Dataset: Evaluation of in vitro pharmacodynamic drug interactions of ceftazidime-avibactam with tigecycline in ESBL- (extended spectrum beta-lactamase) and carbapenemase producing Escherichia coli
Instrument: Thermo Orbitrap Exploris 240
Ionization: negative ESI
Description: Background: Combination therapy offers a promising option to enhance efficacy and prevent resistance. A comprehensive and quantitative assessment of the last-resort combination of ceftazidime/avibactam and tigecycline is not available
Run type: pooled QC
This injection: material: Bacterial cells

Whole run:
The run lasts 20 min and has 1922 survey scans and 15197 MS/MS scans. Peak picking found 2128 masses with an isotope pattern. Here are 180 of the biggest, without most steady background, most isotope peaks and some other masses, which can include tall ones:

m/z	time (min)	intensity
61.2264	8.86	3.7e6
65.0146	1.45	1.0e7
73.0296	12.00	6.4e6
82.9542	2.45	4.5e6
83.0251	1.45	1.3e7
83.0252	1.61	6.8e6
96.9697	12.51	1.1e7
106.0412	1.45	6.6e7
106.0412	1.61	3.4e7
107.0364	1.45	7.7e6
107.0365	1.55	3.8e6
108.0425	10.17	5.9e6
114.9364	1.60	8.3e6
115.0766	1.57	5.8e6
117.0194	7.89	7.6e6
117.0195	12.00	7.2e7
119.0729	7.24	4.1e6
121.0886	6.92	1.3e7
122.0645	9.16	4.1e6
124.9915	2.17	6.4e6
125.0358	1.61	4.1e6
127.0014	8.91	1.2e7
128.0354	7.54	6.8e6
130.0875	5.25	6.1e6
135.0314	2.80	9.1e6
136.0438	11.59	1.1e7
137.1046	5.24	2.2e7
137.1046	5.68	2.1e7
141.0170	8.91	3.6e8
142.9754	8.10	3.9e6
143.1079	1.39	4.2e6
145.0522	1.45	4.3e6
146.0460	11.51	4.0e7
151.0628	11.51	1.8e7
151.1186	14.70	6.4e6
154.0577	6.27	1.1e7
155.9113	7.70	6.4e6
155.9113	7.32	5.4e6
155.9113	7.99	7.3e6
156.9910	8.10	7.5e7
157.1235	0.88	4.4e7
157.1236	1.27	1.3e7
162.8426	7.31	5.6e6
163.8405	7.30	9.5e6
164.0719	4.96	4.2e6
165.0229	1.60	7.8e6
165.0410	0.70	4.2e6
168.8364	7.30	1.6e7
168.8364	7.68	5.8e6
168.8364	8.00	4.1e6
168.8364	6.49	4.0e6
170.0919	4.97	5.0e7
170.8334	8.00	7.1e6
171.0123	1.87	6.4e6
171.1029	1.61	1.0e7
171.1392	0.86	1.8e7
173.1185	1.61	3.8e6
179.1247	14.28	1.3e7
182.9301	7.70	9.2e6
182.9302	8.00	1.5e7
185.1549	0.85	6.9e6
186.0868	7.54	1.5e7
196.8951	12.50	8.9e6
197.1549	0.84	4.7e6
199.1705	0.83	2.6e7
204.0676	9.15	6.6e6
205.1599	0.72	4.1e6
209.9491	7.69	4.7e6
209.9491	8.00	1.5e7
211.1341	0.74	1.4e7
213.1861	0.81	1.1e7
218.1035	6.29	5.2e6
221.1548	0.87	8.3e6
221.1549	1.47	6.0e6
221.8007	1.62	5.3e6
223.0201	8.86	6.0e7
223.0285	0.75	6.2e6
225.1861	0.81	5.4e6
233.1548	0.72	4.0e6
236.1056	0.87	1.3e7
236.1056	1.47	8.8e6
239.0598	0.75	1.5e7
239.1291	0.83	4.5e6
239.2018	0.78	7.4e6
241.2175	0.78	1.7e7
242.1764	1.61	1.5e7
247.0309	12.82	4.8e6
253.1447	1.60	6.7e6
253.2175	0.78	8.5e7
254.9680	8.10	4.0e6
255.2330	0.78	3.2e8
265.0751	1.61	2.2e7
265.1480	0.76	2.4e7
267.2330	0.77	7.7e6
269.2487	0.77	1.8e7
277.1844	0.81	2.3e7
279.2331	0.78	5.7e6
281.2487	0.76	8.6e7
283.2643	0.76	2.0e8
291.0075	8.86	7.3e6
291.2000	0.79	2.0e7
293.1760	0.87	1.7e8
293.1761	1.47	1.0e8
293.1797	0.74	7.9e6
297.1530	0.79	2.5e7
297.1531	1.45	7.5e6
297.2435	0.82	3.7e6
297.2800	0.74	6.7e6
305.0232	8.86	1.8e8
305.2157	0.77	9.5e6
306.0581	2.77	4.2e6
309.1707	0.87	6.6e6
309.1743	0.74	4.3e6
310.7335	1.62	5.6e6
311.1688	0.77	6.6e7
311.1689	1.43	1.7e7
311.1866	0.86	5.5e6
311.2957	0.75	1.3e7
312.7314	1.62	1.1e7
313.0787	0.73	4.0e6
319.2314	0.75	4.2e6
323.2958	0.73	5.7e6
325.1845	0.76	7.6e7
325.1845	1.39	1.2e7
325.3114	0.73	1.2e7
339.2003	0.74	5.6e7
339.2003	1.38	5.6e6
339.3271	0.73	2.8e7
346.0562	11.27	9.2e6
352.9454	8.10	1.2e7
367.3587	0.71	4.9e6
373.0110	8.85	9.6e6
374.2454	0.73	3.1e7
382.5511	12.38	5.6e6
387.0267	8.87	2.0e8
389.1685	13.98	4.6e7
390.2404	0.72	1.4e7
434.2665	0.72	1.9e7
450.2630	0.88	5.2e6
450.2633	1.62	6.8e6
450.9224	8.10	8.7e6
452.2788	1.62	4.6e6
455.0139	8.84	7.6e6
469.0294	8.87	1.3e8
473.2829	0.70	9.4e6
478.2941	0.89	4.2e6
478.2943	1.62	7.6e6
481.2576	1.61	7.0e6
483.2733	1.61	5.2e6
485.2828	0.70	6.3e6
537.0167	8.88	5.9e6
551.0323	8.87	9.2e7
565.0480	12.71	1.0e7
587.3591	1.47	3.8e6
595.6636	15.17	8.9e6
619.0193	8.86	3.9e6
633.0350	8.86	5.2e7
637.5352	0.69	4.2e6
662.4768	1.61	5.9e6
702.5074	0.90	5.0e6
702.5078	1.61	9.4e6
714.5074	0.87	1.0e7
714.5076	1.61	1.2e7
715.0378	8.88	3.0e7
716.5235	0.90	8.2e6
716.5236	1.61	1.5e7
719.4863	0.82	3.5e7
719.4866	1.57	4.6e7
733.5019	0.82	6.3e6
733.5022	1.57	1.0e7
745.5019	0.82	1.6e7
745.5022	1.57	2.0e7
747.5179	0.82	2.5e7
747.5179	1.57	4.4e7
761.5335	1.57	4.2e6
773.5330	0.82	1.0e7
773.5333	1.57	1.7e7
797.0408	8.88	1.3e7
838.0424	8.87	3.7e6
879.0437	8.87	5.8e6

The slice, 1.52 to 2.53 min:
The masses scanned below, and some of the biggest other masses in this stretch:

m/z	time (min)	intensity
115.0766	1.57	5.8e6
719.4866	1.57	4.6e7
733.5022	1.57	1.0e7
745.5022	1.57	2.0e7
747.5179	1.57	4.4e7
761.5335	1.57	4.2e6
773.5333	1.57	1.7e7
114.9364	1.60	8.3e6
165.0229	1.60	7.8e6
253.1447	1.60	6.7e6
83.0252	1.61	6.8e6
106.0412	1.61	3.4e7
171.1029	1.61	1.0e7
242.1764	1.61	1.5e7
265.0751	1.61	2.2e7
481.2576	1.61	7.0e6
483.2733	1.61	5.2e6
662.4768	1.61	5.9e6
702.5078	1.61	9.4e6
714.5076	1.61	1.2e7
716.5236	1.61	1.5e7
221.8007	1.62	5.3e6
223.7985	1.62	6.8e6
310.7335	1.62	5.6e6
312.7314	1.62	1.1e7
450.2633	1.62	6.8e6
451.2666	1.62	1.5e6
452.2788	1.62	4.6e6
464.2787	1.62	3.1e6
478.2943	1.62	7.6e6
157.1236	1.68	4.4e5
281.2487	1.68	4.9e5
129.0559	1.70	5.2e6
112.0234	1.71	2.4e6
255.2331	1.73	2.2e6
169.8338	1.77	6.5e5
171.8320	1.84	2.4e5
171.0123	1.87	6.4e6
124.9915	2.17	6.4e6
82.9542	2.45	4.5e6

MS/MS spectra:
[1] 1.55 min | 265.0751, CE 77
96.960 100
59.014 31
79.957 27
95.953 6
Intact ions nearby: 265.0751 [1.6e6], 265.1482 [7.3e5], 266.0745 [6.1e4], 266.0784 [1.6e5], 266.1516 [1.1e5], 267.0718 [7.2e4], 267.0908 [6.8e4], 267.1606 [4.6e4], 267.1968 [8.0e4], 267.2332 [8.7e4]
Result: Tentative composition C10H17O6S-.
Peak formulas, by exact mass:
  m/z 59.014 C2H3O2-
  m/z 96.960 HO4S- loss of C10H16O2

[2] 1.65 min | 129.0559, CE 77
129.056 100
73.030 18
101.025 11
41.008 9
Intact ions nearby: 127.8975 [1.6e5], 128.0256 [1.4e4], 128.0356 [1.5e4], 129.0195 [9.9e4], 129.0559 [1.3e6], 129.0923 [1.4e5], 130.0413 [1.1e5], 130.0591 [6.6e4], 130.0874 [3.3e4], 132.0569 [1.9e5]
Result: C6H9O3-; most likely C6H10O3 as [M-H]-. No structure assigned.
Peak formulas, by exact mass:
  m/z 73.030 C3H5O2- loss of C3H4O
  m/z 101.025 C4H5O3- loss of C2H4
  m/z 129.056 C6H9O3- precursor
Structure candidates for C6H10O3 [M-H]-, most likely first:
  3,3a,5,6-tetrahydro-2H-furo[3,2-b]furan-6a-ol, OC12CCOC1CCO2, p=0.08
  2,3-dihydroxy-4-methylcyclopentan-1-one, CC1CC(=O)C(O)C1O, p=0.04
  other, p=0.88

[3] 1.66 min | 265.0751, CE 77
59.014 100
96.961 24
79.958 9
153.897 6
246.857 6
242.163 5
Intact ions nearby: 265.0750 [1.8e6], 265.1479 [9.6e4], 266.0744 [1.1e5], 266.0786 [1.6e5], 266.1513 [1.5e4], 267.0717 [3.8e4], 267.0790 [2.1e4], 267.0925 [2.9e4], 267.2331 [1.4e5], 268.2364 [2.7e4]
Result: C10H17O6S-; most likely C10H18O6S as [M-H]-. No structure assigned. This scan alone may not settle the call.
Peak formulas, by exact mass:
  m/z 59.014 C2H3O2-
  m/z 96.961 HO4S- loss of C10H16O2

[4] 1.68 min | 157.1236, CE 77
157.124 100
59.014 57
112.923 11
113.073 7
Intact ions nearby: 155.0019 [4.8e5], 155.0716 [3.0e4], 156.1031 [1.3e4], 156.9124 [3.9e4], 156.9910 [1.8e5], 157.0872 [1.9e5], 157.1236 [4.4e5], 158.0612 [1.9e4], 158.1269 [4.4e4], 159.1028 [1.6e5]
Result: C9H17O2-; most likely C9H18O2 as [M-H]-. No structure assigned.
Peak formulas, by exact mass:
  m/z 59.014 C2H3O2- loss of C7H14
  m/z 157.124 C9H17O2- precursor
Structure candidates for C9H18O2 [M-H]-, most likely first:
  Heptyl acetate, CCCCCCCOC(C)=O, p=0.15
  other, p=0.85

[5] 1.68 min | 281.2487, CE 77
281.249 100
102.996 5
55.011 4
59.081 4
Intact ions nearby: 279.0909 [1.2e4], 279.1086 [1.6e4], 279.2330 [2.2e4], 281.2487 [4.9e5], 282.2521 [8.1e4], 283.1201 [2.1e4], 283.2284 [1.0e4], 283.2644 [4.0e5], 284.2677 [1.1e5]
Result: Composition C18H33O2-; not identified further. May be an in-source fragment.

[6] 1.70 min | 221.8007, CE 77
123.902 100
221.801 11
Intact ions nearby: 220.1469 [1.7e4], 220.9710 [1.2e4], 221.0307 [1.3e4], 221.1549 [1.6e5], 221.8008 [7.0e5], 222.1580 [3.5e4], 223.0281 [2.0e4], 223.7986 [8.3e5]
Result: Likely inorganic or metal-containing ion.

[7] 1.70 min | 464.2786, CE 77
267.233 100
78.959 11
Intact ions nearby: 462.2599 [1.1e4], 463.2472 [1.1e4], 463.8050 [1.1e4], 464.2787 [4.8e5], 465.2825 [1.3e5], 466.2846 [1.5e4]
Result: Tentatively the lipid LPE 17:1 (C22H44NO7P, [M-H]-).
Peak formulas, by exact mass:
  m/z 78.959 O3P-
  m/z 267.233 C17H31O2- loss of C5H12NO5P

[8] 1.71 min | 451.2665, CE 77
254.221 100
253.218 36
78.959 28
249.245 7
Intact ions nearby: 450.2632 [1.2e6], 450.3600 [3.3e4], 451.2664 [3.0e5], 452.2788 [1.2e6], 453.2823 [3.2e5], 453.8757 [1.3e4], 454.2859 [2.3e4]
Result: Composition C21H41NO7P-; not identified further. What was isolated is the M+1 isotope of that ion.

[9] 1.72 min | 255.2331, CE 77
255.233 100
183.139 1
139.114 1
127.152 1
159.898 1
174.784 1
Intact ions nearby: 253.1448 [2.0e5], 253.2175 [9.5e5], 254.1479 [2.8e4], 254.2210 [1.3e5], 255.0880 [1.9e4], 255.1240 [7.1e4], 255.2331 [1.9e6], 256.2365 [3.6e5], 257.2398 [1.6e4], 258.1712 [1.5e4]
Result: Tentative composition C16H31O2-. May be an in-source fragment.

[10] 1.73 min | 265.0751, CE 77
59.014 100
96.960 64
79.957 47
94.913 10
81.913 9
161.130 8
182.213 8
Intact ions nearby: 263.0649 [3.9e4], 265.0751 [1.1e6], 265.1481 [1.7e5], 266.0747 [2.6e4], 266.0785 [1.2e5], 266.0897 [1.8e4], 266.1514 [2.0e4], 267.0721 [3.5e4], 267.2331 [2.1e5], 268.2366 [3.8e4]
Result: Tentative composition C10H17O6S-. This scan alone may not settle the call.
Peak formulas, by exact mass:
  m/z 59.014 C2H3O2-
  m/z 96.960 HO4S- loss of C10H16O2

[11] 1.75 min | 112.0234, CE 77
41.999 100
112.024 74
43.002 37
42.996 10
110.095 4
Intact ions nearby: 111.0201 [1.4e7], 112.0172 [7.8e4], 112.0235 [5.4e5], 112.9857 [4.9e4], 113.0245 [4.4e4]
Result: Composition C4H3N2O2-; not identified further. What was isolated is the M+1 isotope of that ion.

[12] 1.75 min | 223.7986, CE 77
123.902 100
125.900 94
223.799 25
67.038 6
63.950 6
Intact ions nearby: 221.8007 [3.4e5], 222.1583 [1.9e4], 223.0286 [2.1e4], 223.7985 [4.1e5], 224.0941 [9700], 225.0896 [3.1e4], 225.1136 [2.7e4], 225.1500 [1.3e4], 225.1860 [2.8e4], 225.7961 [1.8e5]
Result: Likely inorganic or metal-containing ion.

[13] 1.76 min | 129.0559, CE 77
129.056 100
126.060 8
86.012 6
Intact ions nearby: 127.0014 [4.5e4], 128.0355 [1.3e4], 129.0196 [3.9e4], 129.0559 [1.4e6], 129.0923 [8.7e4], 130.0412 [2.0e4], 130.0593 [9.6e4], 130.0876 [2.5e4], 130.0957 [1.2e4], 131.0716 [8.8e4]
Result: Composition C6H9O3-; not identified further. This scan alone may not settle the call.

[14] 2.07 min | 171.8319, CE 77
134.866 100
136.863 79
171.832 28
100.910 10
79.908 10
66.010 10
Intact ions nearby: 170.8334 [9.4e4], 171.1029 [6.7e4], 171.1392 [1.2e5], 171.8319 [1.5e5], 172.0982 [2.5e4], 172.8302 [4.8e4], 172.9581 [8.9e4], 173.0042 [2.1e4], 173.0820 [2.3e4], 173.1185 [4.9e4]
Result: Likely inorganic or metal-containing ion. This scan alone may not settle the call.

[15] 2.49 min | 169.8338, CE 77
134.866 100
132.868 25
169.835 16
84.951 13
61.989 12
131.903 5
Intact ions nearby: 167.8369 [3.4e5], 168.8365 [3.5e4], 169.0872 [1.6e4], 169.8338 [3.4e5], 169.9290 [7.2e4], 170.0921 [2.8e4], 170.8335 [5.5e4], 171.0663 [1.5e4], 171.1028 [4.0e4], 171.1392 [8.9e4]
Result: Likely inorganic or metal-containing ion.

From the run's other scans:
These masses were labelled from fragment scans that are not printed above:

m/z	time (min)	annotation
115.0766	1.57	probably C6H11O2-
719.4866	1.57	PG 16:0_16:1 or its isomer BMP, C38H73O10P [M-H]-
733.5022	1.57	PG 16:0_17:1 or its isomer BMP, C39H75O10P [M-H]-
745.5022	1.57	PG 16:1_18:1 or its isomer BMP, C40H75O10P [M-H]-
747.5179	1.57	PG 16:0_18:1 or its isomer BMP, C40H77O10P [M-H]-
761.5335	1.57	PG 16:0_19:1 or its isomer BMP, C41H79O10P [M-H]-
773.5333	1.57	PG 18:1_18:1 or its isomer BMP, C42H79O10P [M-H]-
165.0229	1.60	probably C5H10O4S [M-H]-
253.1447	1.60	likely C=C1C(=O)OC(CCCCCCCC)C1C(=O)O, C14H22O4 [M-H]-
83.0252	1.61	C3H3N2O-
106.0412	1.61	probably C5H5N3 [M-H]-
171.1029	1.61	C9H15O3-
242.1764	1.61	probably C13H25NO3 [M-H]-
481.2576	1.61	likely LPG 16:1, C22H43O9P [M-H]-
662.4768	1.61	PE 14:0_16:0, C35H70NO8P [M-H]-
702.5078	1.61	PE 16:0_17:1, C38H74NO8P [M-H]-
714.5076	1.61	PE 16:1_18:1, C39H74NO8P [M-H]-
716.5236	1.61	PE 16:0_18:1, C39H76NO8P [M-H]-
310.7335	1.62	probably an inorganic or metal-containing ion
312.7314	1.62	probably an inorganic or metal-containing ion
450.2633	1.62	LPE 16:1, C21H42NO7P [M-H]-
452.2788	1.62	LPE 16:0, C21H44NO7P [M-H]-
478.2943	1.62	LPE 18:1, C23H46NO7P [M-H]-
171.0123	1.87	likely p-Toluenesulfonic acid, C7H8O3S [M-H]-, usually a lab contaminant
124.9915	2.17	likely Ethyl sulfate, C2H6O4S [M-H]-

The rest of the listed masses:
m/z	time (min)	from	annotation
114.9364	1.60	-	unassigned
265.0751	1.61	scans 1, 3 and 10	probably C10H18O6S [M-H]-
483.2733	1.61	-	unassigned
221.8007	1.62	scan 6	probably an inorganic or metal-containing ion
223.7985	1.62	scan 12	probably an inorganic or metal-containing ion
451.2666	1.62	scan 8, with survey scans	probably an isotope peak of 450.2633
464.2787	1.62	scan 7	tentatively LPE 17:1, C22H44NO7P [M-H]-, often an added standard
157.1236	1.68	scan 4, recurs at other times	probably C9H18O2 [M-H]- (perhaps background, or a peak's tail)
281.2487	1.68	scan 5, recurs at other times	probably C18H33O2- (perhaps background, or a peak's tail)
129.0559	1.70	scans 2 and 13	probably C6H10O3 [M-H]-
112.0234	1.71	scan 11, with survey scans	probably an isotope peak of 111.0201
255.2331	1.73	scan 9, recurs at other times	tentatively C16H31O2- (perhaps background, or a peak's tail)
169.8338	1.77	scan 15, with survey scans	probably an isotope peak of 167.8369
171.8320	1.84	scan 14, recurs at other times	probably an inorganic or metal-containing ion (perhaps background, or a peak's tail)
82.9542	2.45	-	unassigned